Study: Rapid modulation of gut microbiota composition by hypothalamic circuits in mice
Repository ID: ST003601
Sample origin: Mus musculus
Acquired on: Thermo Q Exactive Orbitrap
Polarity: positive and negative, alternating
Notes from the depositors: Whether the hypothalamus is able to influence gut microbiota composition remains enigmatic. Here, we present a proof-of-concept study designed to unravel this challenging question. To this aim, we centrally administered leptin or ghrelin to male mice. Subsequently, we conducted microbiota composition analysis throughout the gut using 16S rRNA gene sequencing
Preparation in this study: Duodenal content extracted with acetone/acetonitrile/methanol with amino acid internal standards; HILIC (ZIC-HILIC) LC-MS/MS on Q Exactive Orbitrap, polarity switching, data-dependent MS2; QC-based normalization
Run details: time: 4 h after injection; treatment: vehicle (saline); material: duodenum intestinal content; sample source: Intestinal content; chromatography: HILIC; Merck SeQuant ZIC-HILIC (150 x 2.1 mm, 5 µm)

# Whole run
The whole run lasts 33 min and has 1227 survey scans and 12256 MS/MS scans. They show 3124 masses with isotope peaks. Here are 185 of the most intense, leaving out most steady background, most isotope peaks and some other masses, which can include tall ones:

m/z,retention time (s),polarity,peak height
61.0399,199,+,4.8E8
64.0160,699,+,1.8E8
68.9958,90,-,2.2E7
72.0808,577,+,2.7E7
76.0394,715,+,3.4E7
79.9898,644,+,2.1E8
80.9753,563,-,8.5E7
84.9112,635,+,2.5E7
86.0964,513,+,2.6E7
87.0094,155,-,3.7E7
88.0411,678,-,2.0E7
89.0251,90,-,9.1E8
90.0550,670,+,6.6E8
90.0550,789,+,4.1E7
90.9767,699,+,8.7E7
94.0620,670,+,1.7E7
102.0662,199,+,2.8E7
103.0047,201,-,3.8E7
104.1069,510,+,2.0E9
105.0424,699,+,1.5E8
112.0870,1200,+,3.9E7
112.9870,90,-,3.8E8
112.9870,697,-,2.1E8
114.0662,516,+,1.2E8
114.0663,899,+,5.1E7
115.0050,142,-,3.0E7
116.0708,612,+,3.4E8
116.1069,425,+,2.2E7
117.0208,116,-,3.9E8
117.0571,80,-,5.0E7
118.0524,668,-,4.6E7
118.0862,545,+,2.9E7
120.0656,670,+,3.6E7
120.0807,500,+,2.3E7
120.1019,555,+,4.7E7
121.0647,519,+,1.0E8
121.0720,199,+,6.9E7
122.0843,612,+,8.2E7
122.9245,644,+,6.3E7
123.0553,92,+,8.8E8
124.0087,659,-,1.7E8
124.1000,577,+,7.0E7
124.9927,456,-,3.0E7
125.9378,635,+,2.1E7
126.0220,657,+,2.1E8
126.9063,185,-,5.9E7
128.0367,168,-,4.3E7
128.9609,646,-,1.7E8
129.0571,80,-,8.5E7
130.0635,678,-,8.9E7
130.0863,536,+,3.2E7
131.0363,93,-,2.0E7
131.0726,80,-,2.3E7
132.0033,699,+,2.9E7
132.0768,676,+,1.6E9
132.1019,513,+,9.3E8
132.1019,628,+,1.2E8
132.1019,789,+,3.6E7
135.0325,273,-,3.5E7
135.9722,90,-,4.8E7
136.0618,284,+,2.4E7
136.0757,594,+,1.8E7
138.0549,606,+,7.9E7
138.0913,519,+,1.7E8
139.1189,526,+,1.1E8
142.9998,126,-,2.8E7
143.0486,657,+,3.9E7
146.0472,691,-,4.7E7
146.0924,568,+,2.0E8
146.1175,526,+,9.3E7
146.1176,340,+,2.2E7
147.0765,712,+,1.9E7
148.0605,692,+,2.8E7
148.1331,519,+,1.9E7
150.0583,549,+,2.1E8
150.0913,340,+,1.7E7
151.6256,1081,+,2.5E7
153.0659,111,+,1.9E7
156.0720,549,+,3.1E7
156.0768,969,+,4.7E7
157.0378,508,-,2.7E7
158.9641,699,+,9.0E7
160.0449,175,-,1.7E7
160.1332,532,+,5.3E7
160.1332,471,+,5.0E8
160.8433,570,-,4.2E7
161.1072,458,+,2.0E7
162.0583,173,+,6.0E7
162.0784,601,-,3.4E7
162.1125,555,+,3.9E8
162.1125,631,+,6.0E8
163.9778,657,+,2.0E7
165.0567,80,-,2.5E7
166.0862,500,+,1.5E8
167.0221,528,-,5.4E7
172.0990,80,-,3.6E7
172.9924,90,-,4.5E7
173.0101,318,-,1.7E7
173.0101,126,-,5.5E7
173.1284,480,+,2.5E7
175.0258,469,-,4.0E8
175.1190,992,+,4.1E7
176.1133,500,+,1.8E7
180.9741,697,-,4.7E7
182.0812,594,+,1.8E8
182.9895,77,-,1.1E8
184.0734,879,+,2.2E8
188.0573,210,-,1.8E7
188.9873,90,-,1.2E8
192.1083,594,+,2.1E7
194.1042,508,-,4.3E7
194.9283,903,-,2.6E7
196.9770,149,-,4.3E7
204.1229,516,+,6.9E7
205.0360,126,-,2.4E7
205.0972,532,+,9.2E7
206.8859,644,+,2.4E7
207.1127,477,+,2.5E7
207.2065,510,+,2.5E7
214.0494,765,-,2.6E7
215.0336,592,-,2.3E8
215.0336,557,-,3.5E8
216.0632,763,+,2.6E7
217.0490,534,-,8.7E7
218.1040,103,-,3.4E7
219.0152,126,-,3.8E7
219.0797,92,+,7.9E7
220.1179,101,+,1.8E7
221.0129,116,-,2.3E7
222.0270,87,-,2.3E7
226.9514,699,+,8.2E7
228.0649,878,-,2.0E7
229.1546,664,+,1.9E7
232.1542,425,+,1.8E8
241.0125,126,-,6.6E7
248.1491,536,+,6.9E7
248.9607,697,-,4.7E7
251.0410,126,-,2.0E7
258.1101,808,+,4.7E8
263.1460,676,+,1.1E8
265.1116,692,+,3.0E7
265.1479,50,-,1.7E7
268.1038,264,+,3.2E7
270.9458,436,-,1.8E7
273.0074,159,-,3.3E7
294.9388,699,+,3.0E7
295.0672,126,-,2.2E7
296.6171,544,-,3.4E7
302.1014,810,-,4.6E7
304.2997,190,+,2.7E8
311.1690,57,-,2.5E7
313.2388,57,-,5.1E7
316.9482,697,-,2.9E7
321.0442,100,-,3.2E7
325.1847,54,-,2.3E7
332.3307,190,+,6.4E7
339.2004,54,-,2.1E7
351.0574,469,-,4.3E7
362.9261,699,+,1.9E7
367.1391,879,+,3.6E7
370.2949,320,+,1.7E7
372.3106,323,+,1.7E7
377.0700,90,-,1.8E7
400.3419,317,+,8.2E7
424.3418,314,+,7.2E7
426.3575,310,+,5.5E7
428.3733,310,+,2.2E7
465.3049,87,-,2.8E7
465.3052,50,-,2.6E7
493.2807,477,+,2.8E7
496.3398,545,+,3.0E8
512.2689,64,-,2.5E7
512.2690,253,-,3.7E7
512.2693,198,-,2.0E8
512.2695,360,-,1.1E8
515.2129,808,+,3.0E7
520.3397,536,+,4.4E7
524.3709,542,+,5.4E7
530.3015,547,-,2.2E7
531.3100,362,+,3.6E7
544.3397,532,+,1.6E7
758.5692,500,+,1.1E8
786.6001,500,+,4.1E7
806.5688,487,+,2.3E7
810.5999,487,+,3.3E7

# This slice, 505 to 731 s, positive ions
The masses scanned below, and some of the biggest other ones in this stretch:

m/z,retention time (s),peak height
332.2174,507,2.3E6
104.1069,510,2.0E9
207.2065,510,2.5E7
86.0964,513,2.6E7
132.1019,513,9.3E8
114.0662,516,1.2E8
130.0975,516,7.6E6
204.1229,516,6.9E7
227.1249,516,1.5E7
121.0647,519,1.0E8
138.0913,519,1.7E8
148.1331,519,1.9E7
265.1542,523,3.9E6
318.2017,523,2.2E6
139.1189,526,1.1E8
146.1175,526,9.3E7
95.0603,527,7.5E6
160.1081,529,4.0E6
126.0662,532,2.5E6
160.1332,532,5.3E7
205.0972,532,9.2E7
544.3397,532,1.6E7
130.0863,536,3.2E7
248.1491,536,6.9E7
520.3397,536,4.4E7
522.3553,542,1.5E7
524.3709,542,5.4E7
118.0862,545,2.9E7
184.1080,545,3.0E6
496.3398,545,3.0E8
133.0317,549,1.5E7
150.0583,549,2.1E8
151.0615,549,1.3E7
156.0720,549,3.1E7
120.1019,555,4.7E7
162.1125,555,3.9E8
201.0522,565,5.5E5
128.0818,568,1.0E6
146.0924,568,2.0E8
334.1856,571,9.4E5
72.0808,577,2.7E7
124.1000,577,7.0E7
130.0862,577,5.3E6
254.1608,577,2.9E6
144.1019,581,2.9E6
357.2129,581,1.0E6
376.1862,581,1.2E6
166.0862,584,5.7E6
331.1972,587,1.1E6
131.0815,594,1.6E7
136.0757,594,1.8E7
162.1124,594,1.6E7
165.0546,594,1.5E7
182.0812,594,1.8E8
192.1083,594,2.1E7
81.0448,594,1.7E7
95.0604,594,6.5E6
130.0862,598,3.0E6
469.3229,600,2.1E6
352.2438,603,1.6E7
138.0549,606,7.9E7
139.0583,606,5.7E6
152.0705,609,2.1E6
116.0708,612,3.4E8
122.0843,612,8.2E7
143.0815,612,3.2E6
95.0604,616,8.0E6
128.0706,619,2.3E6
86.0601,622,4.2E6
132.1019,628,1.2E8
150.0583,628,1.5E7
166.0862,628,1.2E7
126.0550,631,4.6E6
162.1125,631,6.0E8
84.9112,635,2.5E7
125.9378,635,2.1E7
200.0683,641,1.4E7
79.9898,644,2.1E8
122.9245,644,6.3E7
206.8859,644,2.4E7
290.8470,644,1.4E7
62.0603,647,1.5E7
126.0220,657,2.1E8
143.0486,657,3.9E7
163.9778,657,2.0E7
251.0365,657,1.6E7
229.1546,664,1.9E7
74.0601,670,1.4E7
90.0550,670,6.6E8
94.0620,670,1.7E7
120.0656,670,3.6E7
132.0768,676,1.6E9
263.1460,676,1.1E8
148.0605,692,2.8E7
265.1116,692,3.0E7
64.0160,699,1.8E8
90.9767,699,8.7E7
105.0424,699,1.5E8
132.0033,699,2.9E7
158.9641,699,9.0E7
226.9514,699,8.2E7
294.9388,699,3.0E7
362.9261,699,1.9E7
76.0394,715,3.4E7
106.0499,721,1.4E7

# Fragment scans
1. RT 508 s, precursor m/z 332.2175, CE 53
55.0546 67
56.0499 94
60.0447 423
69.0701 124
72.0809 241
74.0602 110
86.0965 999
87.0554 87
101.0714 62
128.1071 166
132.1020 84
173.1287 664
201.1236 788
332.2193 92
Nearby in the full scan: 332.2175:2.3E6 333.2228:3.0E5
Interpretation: Likely formula C15H29N3O5 ([M+H]+, ion C15H30N3O5+). (p = 0.94). Likely class: Carboxylic acids and derivatives.
Peak assignments: 55.0546 C4H7+; 56.0499 C3H6N+; 60.0447 C2H6NO+; 69.0701 C5H9+; 72.0809 C4H10N+; 74.0602 C3H8NO+; 86.0965 C5H12N+; 87.0554 C3H7N2O+; 101.0714 C4H9N2O+; 128.1071 C7H14NO+; 132.1020 C6H14NO2+; 173.1287 C8H17N2O2+; 201.1236 C9H17N2O3+; 332.2193 precursor

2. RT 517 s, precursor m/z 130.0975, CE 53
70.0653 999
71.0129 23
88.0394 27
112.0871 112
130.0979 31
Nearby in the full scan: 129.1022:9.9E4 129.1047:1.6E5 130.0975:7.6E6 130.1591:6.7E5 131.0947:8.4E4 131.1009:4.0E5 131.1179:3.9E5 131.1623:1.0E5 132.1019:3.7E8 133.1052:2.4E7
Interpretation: Likely formula C5H11N3O ([M+H]+, ion C5H12N3O+). (p = 0.88).
Peak assignments: 70.0653 C4H8N+; 112.0871 C5H10N3+; 130.0979 precursor
Chance of each structure for C5H11N3O [M+H]+: 4-guanidinobutanal, N=C(N)NCCCC=O: 0.30; 2-hydroxypyrrolidine-1-carboximidamide, N=C(N)N1CCCC1O: 0.15; not listed: 0.55

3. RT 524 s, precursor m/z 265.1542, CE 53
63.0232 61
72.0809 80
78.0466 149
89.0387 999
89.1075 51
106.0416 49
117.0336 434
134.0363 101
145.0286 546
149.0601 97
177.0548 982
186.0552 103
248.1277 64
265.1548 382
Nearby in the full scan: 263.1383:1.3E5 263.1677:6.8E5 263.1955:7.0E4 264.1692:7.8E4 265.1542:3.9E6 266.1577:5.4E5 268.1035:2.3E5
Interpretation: Level 2: Feruloylputrescine | C14H20N2O3 | [M+H]+ | COc1cc(C=CC(=O)NCCCCN)ccc1O. Belongs to Cinnamic acids and derivatives.
Peak assignments: 63.0232 C5H3+; 72.0809 C4H10N+ from *CCCCN; 78.0466 C6H6+•; 89.0387 C7H5+; 89.1075 C4H13N2+ from *NCCCCN; 117.0336 C8H5O+; 134.0363 C8H6O2+•; 145.0286 C9H5O2+; 149.0601 C9H9O2+ from *C=Cc1ccc(O)c(OC)c1; 177.0548 C10H9O3+ feruloyl acylium; 248.1277 C14H18NO3+; 265.1548 precursor

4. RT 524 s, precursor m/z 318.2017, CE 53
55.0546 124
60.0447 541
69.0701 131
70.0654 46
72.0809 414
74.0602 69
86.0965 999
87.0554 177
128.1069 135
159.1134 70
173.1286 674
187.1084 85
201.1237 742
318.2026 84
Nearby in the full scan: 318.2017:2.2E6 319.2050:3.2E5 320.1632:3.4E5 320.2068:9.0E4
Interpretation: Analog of Ser-Ile (CCC(C)C(NC(=O)C(N)CO)C(=O)O); mass difference +99.0684, +C5H9NO. (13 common, 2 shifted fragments) Likely C14H27N3O5, observed as [M+H]+. The formula is firmer than the structure.
Peak assignments: 55.0546 C4H7+; 60.0447 C2H6NO+; 69.0701 C5H9+; 70.0654 C4H8N+; 72.0809 C4H10N+; 74.0602 C3H8NO+; 86.0965 C5H12N+; 87.0554 C3H7N2O+; 128.1069 C7H14NO+; 159.1134 C7H15N2O2+; 173.1286 C8H17N2O2+; 187.1084 C8H15N2O3+; 201.1237 C9H17N2O3+; 318.2026 precursor

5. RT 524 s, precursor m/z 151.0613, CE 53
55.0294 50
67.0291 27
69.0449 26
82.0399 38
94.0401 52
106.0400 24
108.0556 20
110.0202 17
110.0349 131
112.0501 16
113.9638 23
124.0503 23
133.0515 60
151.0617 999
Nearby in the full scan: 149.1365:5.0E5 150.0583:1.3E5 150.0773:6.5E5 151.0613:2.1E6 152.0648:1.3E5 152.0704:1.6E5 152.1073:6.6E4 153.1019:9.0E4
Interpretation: The ion is C6H7N4O+. (p = 1.00). Likely class: Imidazopyrimidines.
Peak assignments: 55.0294 C2H3N2+; 67.0291 C3H3N2+; 69.0449 C3H5N2+; 82.0399 C3H4N3+; 94.0401 C4H4N3+; 106.0400 C5H4N3+; 108.0556 C5H6N3+; 110.0349 C4H4N3O+; 112.0501 C4H6N3O+; 124.0503 C5H6N3O+; 133.0515 C6H5N4+; 151.0617 precursor

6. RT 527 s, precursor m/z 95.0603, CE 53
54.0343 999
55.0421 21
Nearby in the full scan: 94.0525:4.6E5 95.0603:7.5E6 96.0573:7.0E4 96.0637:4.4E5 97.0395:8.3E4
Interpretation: The ion is C5H7N2+. (p = 0.98).
Peak assignments: 54.0343 C3H4N+

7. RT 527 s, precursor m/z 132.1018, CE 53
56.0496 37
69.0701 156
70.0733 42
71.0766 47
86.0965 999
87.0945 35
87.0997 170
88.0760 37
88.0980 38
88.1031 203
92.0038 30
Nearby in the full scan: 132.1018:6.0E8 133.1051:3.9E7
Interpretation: Likely formula C6H13NO2 ([M+H]+, ion C6H14NO2+). (p = 0.97). Likely class: Carboxylic acids and derivatives.
Peak assignments: 69.0701 C5H9+; 86.0965 C5H12N+
Chance of each structure for C6H13NO2 [M+H]+: Isoleucine, CCC(C)C(N)C(=O)O: 0.29; Leucine, CC(C)CC(N)C(=O)O: 0.07; not listed: 0.64

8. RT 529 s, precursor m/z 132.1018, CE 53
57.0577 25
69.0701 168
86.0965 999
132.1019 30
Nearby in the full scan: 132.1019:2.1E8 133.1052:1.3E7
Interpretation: The ion is C6H14NO2+. (p = 1.00). Likely class: Carboxylic acids and derivatives.
Peak assignments: 69.0701 C5H9+; 86.0965 C5H12N+; 132.1019 precursor

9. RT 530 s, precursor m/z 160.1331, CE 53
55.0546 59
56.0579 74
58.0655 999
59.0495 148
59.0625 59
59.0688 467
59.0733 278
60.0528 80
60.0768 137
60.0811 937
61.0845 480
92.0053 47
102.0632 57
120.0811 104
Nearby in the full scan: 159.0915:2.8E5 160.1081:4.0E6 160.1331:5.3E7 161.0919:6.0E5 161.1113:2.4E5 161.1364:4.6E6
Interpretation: The ion is C8H18NO2+. (p = 1.00).
Peak assignments: 55.0546 C4H7+; 58.0655 C3H8N+; 59.0495 C3H7O+; 60.0811 C3H10N+

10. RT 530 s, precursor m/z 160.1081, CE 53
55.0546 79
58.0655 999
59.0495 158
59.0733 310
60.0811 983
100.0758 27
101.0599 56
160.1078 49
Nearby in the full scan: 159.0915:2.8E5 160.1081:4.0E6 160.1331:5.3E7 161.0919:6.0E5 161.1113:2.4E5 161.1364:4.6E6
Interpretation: The ion is C6H14N3O2+. (p = 0.99).
Peak assignments: 55.0546 C4H7+; 58.0655 C3H8N+; 59.0495 C3H7O+; 60.0811 C3H10N+; 101.0599 C5H9O2+; 160.1078 precursor

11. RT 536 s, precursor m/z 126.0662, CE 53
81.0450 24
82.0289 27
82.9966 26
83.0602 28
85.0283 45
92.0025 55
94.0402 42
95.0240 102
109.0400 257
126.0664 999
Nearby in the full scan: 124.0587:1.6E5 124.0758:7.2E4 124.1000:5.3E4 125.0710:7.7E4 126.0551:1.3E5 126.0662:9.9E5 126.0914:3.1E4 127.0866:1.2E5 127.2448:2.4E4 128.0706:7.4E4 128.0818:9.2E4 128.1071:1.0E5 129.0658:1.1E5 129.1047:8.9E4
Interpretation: The ion is C5H8N3O+. (p = 1.00). Likely class: Diazines.
Peak assignments: 81.0450 C4H5N2+; 82.0289 C4H4NO+; 83.0602 C4H7N2+; 94.0402 C4H4N3+; 95.0240 C4H3N2O+; 109.0400 C5H5N2O+; 126.0664 precursor

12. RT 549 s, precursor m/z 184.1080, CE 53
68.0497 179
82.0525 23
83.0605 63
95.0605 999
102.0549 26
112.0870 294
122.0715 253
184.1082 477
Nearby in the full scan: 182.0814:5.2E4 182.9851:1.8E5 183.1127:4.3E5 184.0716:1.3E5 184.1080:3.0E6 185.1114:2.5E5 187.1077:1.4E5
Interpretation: Likely formula C8H13N3O2 ([M+H]+, ion C8H14N3O2+). (p = 0.99). Likely class: Azoles.
Peak assignments: 68.0497 C4H6N+; 83.0605 C4H7N2+; 95.0605 C5H7N2+; 112.0870 C5H10N3+; 122.0715 C6H8N3+; 184.1082 precursor
Chance of each structure for C8H13N3O2 [M+H]+: CC(O)C(=O)NCCc1cnc[nH]1 (in silico): 0.18; not listed: 0.82

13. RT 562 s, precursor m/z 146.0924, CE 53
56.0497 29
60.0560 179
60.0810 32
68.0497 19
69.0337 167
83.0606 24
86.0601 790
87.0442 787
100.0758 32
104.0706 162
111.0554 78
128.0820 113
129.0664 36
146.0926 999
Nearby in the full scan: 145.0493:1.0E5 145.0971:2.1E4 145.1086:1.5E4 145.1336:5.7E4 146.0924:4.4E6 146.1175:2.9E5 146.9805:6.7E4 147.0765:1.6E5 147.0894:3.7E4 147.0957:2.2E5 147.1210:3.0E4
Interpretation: Neutral formula C5H11N3O2 ([M+H]+); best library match 4-guanidinobutanoic acid, SMILES NC(N)=NCCCC(=O)O. Belongs to Organic acids and derivatives / Carboxylic acids and derivatives.
Peak assignments: 69.0337 C4H5O+; 83.0606 C4H7N2+; 86.0601 C4H8NO+; 87.0442 C4H7O2+ from *CCCC(=O)O; 104.0706 C4H10NO2+; 111.0554 C5H7N2O+; 128.0820 C5H10N3O+; 129.0664 C5H9N2O2+; 146.0926 precursor

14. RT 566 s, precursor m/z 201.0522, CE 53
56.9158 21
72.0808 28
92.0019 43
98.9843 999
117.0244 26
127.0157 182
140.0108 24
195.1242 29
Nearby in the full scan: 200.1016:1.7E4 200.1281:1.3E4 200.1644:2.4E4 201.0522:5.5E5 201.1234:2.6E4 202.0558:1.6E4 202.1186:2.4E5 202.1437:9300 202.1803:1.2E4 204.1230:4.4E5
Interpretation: Likely formula C5H13O6P ([M+H]+, ion C5H14O6P+). (p = 0.98).
Peak assignments: 98.9843 H4O4P+; 127.0157 C2H8O4P+
Chance of each structure for C5H13O6P [M+H]+: 2,3-dihydroxypropyl ethyl hydrogen phosphate, CCOP(=O)(O)OCC(O)CO: 0.39; 1,3-dihydroxypropan-2-yl ethyl hydrogen phosphate, CCOP(=O)(O)OC(CO)CO: 0.19; not listed: 0.42

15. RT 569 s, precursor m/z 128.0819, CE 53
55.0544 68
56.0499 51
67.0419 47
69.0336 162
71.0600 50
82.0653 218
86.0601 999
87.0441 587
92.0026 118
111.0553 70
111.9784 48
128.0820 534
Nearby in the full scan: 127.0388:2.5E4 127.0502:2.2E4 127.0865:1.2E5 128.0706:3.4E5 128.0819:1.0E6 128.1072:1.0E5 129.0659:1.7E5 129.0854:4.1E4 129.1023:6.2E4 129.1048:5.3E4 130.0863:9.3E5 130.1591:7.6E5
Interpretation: Elutes with scan 13, and together they fit one molecule, C5H11N3O2, as [M+H]+ there and [M+H-H2O]+ here. That would make the ion C5H10N3O+.
Peak assignments: 55.0544 C4H7+; 56.0499 C3H6N+; 69.0336 C4H5O+; 71.0600 C3H7N2+; 86.0601 C4H8NO+; 111.0553 C5H7N2O+; 128.0820 precursor

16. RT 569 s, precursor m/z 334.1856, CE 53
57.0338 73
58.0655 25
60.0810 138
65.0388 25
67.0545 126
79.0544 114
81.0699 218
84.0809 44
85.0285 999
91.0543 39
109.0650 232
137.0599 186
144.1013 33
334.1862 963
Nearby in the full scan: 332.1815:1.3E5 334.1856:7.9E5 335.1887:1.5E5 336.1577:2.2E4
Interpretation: The ion is C15H28NO7+. (p = 1.00). Likely class: Fatty Acyls.
Peak assignments: 57.0338 C3H5O+; 60.0810 C3H10N+; 67.0545 C5H7+; 79.0544 C6H7+; 81.0699 C6H9+; 84.0809 C5H10N+; 85.0285 C4H5O2+; 109.0650 C7H9O+; 137.0599 C8H9O2+; 334.1862 precursor

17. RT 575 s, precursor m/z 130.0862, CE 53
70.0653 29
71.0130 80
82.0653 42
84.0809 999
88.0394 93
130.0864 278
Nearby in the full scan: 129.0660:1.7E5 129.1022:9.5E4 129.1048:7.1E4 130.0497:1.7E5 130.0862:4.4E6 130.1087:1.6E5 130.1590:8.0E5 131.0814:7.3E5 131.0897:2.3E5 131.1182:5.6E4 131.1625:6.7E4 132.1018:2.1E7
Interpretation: Likely formula C6H11NO2 ([M+H]+, ion C6H12NO2+). (p = 0.99). Likely class: Carboxylic acids and derivatives.
Peak assignments: 71.0130 C3H3O2+; 82.0653 C5H8N+; 84.0809 C5H10N+; 88.0394 C3H6NO2+; 130.0864 precursor
Chance of each structure for C6H11NO2 [M+H]+: Pipecolic acid, O=C(O)C1CCCCN1: 0.34; 2-iminohexanoic acid, CCCCC(=N)C(=O)O: 0.04; not listed: 0.62

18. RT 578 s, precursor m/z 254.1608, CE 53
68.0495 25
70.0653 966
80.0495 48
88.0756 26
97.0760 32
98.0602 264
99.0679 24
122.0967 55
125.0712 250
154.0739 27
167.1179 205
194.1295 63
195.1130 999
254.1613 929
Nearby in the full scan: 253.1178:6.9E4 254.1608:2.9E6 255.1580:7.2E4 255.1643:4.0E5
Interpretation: Tentatively Verpacamide A, NC(N)=NCCCC1NC(=O)C2CCCN2C1=O or a related isomer (C11H19N5O2, [M+H]+). (p = 0.67). Likely class: Carboxylic acids and derivatives.
Peak assignments: 70.0653 C4H8N+; 80.0495 C5H6N+; 98.0602 C5H8NO+; 122.0967 C8H12N+; 125.0712 C6H9N2O+; 167.1179 C9H15N2O+; 194.1295 C10H16N3O+; 195.1130 C10H15N2O2+; 254.1613 precursor

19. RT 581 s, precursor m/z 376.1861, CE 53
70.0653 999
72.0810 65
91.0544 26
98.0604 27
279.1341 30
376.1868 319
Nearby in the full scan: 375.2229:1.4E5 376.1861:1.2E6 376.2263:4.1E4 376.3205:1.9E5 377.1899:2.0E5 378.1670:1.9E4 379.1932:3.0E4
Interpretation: [M+H]+ of C19H25N3O5; probably Pro-Pro-Tyr, O=C(O)C(Cc1ccc(O)cc1)NC(=O)C1CCCN1C(=O)C1CCCN1 or a near isomer. (p = 0.71). Likely class: Polypeptides.
Peak assignments: 70.0653 C4H8N+; 72.0810 C4H10N+; 376.1868 precursor

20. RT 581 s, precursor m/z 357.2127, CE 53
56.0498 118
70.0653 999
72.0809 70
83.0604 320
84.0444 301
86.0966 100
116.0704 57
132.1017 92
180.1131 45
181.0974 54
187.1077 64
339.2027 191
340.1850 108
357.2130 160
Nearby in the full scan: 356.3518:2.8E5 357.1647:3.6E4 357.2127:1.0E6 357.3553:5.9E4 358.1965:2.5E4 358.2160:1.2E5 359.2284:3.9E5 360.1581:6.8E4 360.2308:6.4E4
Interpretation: Likely formula C16H28N4O5 ([M+H]+, ion C16H29N4O5+). (p = 0.95).
Peak assignments: 56.0498 C3H6N+; 70.0653 C4H8N+; 72.0809 C4H10N+; 83.0604 C4H7N2+; 84.0444 C4H6NO+; 86.0966 C5H12N+; 116.0704 C5H10NO2+; 132.1017 C6H14NO2+; 180.1131 C9H14N3O+; 181.0974 C9H13N2O2+; 187.1077 C8H15N2O3+; 339.2027 C16H27N4O4+; 357.2130 precursor
Chance of each structure for C16H28N4O5 [M+H]+: Gln-Pro-Ile, CCC(C)C(NC(=O)C1CCCN1C(=O)C(N)CCC(N)=O)C(=O)O: 0.19; not listed: 0.81

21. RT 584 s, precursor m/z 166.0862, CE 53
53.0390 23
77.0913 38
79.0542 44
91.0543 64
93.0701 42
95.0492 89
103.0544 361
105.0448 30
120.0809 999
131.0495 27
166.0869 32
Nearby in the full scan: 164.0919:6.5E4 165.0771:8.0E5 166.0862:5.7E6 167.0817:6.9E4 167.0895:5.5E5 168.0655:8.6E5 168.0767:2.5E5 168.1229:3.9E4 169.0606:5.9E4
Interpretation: Phenylalanine, C9H11NO2, [M+H]+, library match (level 2). SMILES c1ccccc1CC(N)C(=O)O. Compound class: Organic acids and derivatives > Carboxylic acids and derivatives.
Peak assignments: 53.0390 C4H5+; 79.0542 C6H7+ from *c1ccccc1; 91.0543 C7H7+ benzyl/tropylium; 93.0701 C7H9+ from *Cc1ccccc1; 95.0492 C6H7O+; 103.0544 C8H7+; 120.0809 C8H10N+ phenylalanine immonium; 166.0869 precursor

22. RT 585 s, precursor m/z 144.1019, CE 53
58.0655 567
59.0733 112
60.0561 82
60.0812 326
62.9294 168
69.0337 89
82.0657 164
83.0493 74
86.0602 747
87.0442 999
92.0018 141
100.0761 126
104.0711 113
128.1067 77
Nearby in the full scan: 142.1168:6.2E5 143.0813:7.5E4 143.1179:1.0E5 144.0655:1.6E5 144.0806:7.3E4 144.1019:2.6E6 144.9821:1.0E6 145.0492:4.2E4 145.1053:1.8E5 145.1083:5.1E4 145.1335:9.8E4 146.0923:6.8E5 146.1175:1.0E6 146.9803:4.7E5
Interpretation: The ion is C7H14NO2+. (p = 0.96).
Peak assignments: 58.0655 C3H8N+; 60.0812 C3H10N+; 69.0337 C4H5O+; 82.0657 C5H8N+; 83.0493 C5H7O+; 86.0602 C4H8NO+; 87.0442 C4H7O2+; 100.0761 C5H10NO+; 104.0711 C4H10NO2+

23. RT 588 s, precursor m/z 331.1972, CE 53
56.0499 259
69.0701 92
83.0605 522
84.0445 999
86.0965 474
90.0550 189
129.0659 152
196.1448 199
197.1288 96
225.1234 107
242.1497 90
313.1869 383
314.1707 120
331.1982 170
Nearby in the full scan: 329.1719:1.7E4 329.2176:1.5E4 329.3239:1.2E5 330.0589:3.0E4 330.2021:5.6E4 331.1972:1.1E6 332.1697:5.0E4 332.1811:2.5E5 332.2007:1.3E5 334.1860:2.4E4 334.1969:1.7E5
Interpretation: Likely formula C14H26N4O5 ([M+H]+, ion C14H27N4O5+). (p = 0.97).
Peak assignments: 56.0499 C3H6N+; 69.0701 C5H9+; 83.0605 C4H7N2+; 84.0445 C4H6NO+; 86.0965 C5H12N+; 90.0550 C3H8NO2+; 129.0659 C5H9N2O2+; 196.1448 C10H18N3O+; 197.1288 C10H17N2O2+; 225.1234 C11H17N2O3+; 242.1497 C11H20N3O3+; 313.1869 C14H25N4O4+; 314.1707 C14H24N3O5+; 331.1982 precursor
Chance of each structure for C14H26N4O5 [M+H]+: Gln-Leu-Ala, CC(C)CC(NC(=O)C(N)CCC(N)=O)C(=O)NC(C)C(=O)O: 0.15; Gln-Ile-Ala, CCC(C)C(NC(=O)C(N)CCC(N)=O)C(=O)NC(C)C(=O)O: 0.06; not listed: 0.79

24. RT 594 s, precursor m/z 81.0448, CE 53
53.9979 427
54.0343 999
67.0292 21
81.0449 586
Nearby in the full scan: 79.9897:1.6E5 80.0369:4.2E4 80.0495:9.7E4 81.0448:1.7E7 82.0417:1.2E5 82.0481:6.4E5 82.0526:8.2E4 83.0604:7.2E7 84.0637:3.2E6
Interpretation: Likely formula C4H4N2 ([M+H]+, ion C4H5N2+). (p = 0.90).
Peak assignments: 54.0343 C3H4N+; 81.0449 precursor

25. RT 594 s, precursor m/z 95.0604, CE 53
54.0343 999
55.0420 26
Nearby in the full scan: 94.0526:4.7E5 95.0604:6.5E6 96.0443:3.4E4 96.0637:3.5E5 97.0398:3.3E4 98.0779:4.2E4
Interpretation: The ion is C5H7N2+. (p = 1.00).
Peak assignments: 54.0343 C3H4N+

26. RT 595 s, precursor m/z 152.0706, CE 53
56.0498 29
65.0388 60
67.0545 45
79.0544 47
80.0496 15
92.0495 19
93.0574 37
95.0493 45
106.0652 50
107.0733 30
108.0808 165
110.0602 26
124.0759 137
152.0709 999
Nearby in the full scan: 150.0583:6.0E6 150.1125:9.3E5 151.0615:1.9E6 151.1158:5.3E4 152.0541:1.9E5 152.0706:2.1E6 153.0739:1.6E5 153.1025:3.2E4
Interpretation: The ion is C8H10NO2+. (p = 1.00). Likely class: Pyridines and derivatives.
Peak assignments: 56.0498 C3H6N+; 65.0388 C5H5+; 67.0545 C5H7+; 79.0544 C6H7+; 80.0496 C5H6N+; 92.0495 C6H6N+; 93.0574 C6H7N+•; 95.0493 C6H7O+; 106.0652 C7H8N+; 107.0733 C7H9N+•; 108.0808 C7H10N+; 110.0602 C6H8NO+; 124.0759 C7H10NO+; 152.0709 precursor
Chance of each structure: 2,6-dimethylpyridine-4-carboxylic acid, Cc1cc(C(=O)O)cc(C)n1 as [M+H]+: 0.17; 1,5-dimethylpyridin-1-ium-3-carboxylic acid, Cc1cc(C(=O)O)c[n+](C)c1 as [M]+: 0.05; not listed: 0.78

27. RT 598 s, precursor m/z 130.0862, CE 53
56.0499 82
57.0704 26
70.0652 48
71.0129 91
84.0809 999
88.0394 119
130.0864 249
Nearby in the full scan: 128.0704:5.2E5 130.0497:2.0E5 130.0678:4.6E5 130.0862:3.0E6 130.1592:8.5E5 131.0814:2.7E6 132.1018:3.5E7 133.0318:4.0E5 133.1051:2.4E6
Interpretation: Likely formula C6H11NO2 ([M+H]+, ion C6H12NO2+). (p = 0.96). Likely class: Carboxylic acids and derivatives.
Peak assignments: 56.0499 C3H6N+; 70.0652 C4H8N+; 71.0129 C3H3O2+; 84.0809 C5H10N+; 88.0394 C3H6NO2+; 130.0864 precursor
Chance of each structure for C6H11NO2 [M+H]+: Pipecolic acid, O=C(O)C1CCCCN1: 0.37; cycloleucine, NC1(C(=O)O)CCCC1: 0.04; N-Methyl-L-proline, CN1CCCC1C(=O)O: 0.04; not listed: 0.55

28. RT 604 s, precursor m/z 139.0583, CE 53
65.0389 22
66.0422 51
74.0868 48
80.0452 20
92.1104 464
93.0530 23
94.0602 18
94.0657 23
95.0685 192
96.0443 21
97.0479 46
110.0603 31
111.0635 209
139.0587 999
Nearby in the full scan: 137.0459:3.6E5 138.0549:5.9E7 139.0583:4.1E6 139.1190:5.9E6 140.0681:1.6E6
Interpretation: The ion is C7H8NO2+. What was isolated is the M+1 isotope of that ion. The spectrum may be mixed.

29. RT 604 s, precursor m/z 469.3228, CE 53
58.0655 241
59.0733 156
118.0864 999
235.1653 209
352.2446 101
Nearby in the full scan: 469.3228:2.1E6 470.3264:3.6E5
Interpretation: Ion formula probably C20H45N4O8+. (p = 0.50).
Peak assignments: 58.0655 C3H8N+; 118.0864 C5H12NO2+; 235.1653 C10H23N2O4+; 352.2446 C15H34N3O6+
Chance of each structure for C20H44N4O8 [M+H]+: OCC(O)CN1CCN(CC(O)CO)CCN(CC(O)CO)CCN(CC(O)CO)CC1: 0.24; not listed: 0.76

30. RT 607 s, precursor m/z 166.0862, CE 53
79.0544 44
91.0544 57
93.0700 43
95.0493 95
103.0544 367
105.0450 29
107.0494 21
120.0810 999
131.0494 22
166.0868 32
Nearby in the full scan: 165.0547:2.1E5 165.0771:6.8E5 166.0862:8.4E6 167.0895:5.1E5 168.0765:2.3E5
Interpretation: C9H11NO2, seen as [M+H]+; assigned to Phenylalanine, NC(Cc1ccccc1)C(=O)O. (p = 0.96). Likely class: Carboxylic acids and derivatives.
Peak assignments: 79.0544 C6H7+ from *c1ccccc1; 91.0544 C7H7+ benzyl/tropylium; 93.0700 C7H9+ from *Cc1ccccc1; 95.0493 C6H7O+; 103.0544 C8H7+; 120.0810 C8H10N+ phenylalanine immonium; 166.0868 precursor
Chance of each structure for C9H11NO2 [M+H]+: Phenylalanine, NC(Cc1ccccc1)C(=O)O: 0.96; not listed: 0.04

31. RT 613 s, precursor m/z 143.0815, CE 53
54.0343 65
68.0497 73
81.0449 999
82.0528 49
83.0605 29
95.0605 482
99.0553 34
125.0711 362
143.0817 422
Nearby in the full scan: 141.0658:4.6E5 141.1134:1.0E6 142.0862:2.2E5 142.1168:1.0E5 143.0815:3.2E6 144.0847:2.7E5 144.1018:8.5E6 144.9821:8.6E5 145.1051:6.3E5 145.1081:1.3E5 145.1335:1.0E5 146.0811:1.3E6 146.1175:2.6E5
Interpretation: Likely formula C6H10N2O2 ([M+H]+, ion C6H11N2O2+). (p = 0.98).
Peak assignments: 54.0343 C3H4N+; 68.0497 C4H6N+; 81.0449 C4H5N2+; 95.0605 C5H7N2+; 125.0711 C6H9N2O+; 143.0817 precursor

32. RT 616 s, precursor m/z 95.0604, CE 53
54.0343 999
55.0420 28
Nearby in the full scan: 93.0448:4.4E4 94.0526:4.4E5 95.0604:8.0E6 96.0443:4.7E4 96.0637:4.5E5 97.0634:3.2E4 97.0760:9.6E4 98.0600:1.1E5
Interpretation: The ion is C5H7N2+. May be an in-source fragment. (p = 1.00).
Peak assignments: 54.0343 C3H4N+

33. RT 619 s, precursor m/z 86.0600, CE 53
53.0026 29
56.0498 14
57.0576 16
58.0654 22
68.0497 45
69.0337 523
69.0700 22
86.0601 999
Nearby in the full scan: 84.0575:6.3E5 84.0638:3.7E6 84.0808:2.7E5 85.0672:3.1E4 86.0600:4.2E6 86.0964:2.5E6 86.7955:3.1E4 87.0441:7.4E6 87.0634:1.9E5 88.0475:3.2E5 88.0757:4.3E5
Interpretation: The ion is C4H8NO+. (p = 1.00).
Peak assignments: 58.0654 C3H8N+; 68.0497 C4H6N+; 69.0337 C4H5O+; 86.0601 precursor

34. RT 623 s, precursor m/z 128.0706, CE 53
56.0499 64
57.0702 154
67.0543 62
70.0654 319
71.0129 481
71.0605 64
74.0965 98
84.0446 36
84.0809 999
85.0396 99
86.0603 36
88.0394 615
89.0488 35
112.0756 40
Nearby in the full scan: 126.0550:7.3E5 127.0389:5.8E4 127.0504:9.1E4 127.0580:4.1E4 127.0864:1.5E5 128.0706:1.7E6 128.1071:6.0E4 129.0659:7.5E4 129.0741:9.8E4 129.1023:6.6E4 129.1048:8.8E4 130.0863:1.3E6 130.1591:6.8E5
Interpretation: Ion formula probably C6H10NO2+. (p = 0.59).
Peak assignments: 56.0499 C3H6N+; 57.0702 C4H9+; 67.0543 C5H7+; 70.0654 C4H8N+; 71.0129 C3H3O2+; 84.0809 C5H10N+; 88.0394 C3H6NO2+

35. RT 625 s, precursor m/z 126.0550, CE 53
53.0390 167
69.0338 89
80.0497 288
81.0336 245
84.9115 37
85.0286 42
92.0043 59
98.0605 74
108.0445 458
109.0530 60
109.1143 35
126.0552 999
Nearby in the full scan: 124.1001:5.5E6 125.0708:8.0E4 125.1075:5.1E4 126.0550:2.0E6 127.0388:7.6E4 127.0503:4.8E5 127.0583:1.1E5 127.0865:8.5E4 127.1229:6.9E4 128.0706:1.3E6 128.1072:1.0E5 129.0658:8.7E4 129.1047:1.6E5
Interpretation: Likely formula C6H7NO2 ([M+H]+, ion C6H8NO2+). (p = 0.96).
Peak assignments: 53.0390 C4H5+; 69.0338 C4H5O+; 80.0497 C5H6N+; 81.0336 C5H5O+; 85.0286 C4H5O2+; 98.0605 C5H8NO+; 108.0445 C6H6NO+; 109.0530 C6H7NO+•; 126.0552 precursor
Chance of each structure for C6H7NO2 [M+H]+: 4-Aminocatechol, Nc1ccc(O)c(O)c1: 0.06; 3-aminobenzene-1,2-diol, Nc1cccc(O)c1O: 0.04; not listed: 0.90

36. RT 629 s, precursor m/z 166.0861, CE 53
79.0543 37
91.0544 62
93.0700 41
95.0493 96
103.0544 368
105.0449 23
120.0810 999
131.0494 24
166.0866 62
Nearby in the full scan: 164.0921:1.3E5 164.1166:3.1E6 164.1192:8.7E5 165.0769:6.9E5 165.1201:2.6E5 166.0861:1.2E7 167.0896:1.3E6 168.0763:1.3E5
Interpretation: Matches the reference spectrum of Phenylalanine. Formula C9H11NO2, ion [M+H]+, structure NC(Cc1ccccc1)C(=O)O. (Organic acids and derivatives > Carboxylic acids and derivatives).
Peak assignments: 79.0543 C6H7+ from *c1ccccc1; 91.0544 C7H7+ benzyl/tropylium; 93.0700 C7H9+ from *Cc1ccccc1; 95.0493 C6H7O+; 103.0544 C8H7+; 120.0810 C8H10N+ phenylalanine immonium; 166.0866 precursor

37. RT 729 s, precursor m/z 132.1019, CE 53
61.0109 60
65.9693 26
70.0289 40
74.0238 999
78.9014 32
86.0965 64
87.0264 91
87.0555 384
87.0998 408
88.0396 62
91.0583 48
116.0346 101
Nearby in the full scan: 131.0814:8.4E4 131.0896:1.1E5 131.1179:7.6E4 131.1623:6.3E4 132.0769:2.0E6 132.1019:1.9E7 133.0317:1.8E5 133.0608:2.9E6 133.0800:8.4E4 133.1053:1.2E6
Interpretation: Likely formula C6H13NO2 ([M+H]+, ion C6H14NO2+). (p = 0.96). Likely class: Carboxylic acids and derivatives.
Peak assignments: 70.0289 C3H4NO+; 74.0238 C2H4NO2+; 86.0965 C5H12N+; 88.0396 C3H6NO2+
Chance of each structure for C6H13NO2 [M+H]+: Leucine, CC(C)CC(N)C(=O)O: 0.47; Isoleucine, CCC(C)C(N)C(=O)O: 0.06; not listed: 0.47

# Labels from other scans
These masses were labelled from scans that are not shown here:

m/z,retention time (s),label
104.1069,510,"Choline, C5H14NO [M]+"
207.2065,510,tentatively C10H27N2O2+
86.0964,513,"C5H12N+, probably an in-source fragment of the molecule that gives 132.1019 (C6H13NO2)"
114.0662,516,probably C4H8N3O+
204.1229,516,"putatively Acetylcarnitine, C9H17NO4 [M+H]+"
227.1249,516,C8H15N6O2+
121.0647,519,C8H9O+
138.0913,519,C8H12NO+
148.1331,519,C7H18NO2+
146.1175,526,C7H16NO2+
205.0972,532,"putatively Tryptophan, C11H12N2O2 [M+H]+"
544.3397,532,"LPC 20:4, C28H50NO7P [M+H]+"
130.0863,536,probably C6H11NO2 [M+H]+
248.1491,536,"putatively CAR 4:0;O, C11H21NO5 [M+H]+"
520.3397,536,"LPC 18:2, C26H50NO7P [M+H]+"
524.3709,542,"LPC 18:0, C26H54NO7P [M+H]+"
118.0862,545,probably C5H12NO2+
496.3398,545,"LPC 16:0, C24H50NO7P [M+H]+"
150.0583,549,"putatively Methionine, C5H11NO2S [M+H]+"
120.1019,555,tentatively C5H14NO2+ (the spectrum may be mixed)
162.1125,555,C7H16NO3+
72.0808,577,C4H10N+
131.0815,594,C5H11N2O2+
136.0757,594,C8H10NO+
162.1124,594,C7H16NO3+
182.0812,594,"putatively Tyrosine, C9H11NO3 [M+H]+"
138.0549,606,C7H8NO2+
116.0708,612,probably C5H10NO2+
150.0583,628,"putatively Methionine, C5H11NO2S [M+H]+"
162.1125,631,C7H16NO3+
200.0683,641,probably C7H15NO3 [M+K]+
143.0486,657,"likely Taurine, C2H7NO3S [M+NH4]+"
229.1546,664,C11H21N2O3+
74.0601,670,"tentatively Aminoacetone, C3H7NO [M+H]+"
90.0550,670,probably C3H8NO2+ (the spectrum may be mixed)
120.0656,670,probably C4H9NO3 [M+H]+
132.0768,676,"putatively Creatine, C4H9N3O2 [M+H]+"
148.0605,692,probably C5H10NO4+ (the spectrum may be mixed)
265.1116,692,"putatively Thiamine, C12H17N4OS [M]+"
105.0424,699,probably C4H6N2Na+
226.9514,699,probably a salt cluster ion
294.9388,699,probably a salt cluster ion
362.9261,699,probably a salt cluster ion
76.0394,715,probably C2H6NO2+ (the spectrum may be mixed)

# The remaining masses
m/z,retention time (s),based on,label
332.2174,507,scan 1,probably C15H29N3O5 [M+H]+
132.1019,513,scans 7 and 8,probably C6H13NO2 [M+H]+
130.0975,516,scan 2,probably C5H11N3O [M+H]+
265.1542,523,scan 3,"putatively Feruloylputrescine, C14H20N2O3 [M+H]+"
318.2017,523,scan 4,probably C14H27N3O5 [M+H]+
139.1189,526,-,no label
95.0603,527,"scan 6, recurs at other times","C5H7N2+ (perhaps background, or a peak's tail)"
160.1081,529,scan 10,C6H14N3O2+
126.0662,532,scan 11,C5H8N3O+
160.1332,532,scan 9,C8H18NO2+
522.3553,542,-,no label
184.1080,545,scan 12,probably C8H13N3O2 [M+H]+
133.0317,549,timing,probably [M+H-NH3]+ of the molecule that gives 150.0583 (putatively Methionine)
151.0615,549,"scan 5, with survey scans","probably an isotope peak of 150.0583, and not the ion that its scan alone suggests"
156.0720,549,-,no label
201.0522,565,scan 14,probably C5H13O6P [M+H]+
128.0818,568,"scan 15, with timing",probably [M+H-H2O]+ of the molecule that gives 146.0924 (putatively 4-guanidinobutanoic acid)
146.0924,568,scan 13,"putatively 4-guanidinobutanoic acid, C5H11N3O2 [M+H]+"
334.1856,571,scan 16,C15H28NO7+
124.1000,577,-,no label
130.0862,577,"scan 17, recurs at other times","probably C6H11NO2 [M+H]+ (perhaps background, or a peak's tail)"
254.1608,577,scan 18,"tentatively Verpacamide A or an isomer, C11H19N5O2 [M+H]+"
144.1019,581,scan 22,C7H14NO2+
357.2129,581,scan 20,probably C16H28N4O5 [M+H]+
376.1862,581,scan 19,"likely Pro-Pro-Tyr or an isomer, C19H25N3O5 [M+H]+"
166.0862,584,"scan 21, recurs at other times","putatively Phenylalanine, C9H11NO2 [M+H]+ (perhaps background, or a peak's tail)"
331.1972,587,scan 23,probably C14H26N4O5 [M+H]+
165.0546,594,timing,probably [M+H-NH3]+ of the molecule that gives 182.0812 (putatively Tyrosine)
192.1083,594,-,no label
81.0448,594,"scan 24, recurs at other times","probably C4H4N2 [M+H]+ (perhaps background, or a peak's tail)"
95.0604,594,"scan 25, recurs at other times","C5H7N2+ (perhaps background, or a peak's tail)"
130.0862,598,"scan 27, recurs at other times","probably C6H11NO2 [M+H]+ (perhaps background, or a peak's tail)"
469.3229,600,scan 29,tentatively C20H45N4O8+
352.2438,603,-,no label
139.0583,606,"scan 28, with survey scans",probably an isotope peak of 138.0549
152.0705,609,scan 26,C8H10NO2+
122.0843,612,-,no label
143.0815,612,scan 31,probably C6H10N2O2 [M+H]+
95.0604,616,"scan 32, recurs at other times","C5H7N2+ (perhaps background, or a peak's tail)"
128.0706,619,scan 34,tentatively C6H10NO2+
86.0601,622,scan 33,C4H8NO+
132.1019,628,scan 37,probably C6H13NO2 [M+H]+
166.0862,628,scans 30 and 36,"Phenylalanine, C9H11NO2 [M+H]+"
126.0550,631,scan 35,probably C6H7NO2 [M+H]+
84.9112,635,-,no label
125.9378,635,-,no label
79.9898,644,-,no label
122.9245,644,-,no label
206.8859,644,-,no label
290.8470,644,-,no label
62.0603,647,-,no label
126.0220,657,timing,probably [M+H]+ of the molecule that gives 143.0486 (likely Taurine)
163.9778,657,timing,probably [M+K]+ of the molecule that gives 143.0486 (likely Taurine)
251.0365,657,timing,probably [2M+H]+ of the molecule that gives 143.0486 (likely Taurine)
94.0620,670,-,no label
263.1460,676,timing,probably [2M+H]+ of the molecule that gives 132.0768 (putatively Creatine)
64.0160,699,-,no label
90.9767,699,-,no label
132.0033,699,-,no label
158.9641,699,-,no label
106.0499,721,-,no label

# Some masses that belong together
- At 513 s, 2 masses probably come from one molecule, C6H13NO2: 132.1019 [M+H]+ and 86.0964 fragment.
- At 549 s, 2 masses probably come from one molecule, putatively Methionine (C5H11NO2S): 150.0583 [M+H]+ and 133.0317 [M+H-NH3]+.
- At 568 s, 2 masses probably come from one molecule, putatively 4-guanidinobutanoic acid (C5H11N3O2): 146.0924 [M+H]+ and 128.0818 [M+H-H2O]+.
- At 594 s, 2 masses probably come from one molecule, putatively Tyrosine (C9H11NO3): 182.0812 [M+H]+ and 165.0546 [M+H-NH3]+.
- At 657 s, 4 masses probably come from one molecule, likely Taurine (C2H7NO3S): 143.0486 [M+NH4]+, 126.0220 [M+H]+, 163.9778 [M+K]+ and 251.0365 [2M+H]+.
- At 676 s, 2 masses probably come from one molecule, putatively Creatine (C4H9N3O2): 132.0768 [M+H]+ and 263.1460 [2M+H]+.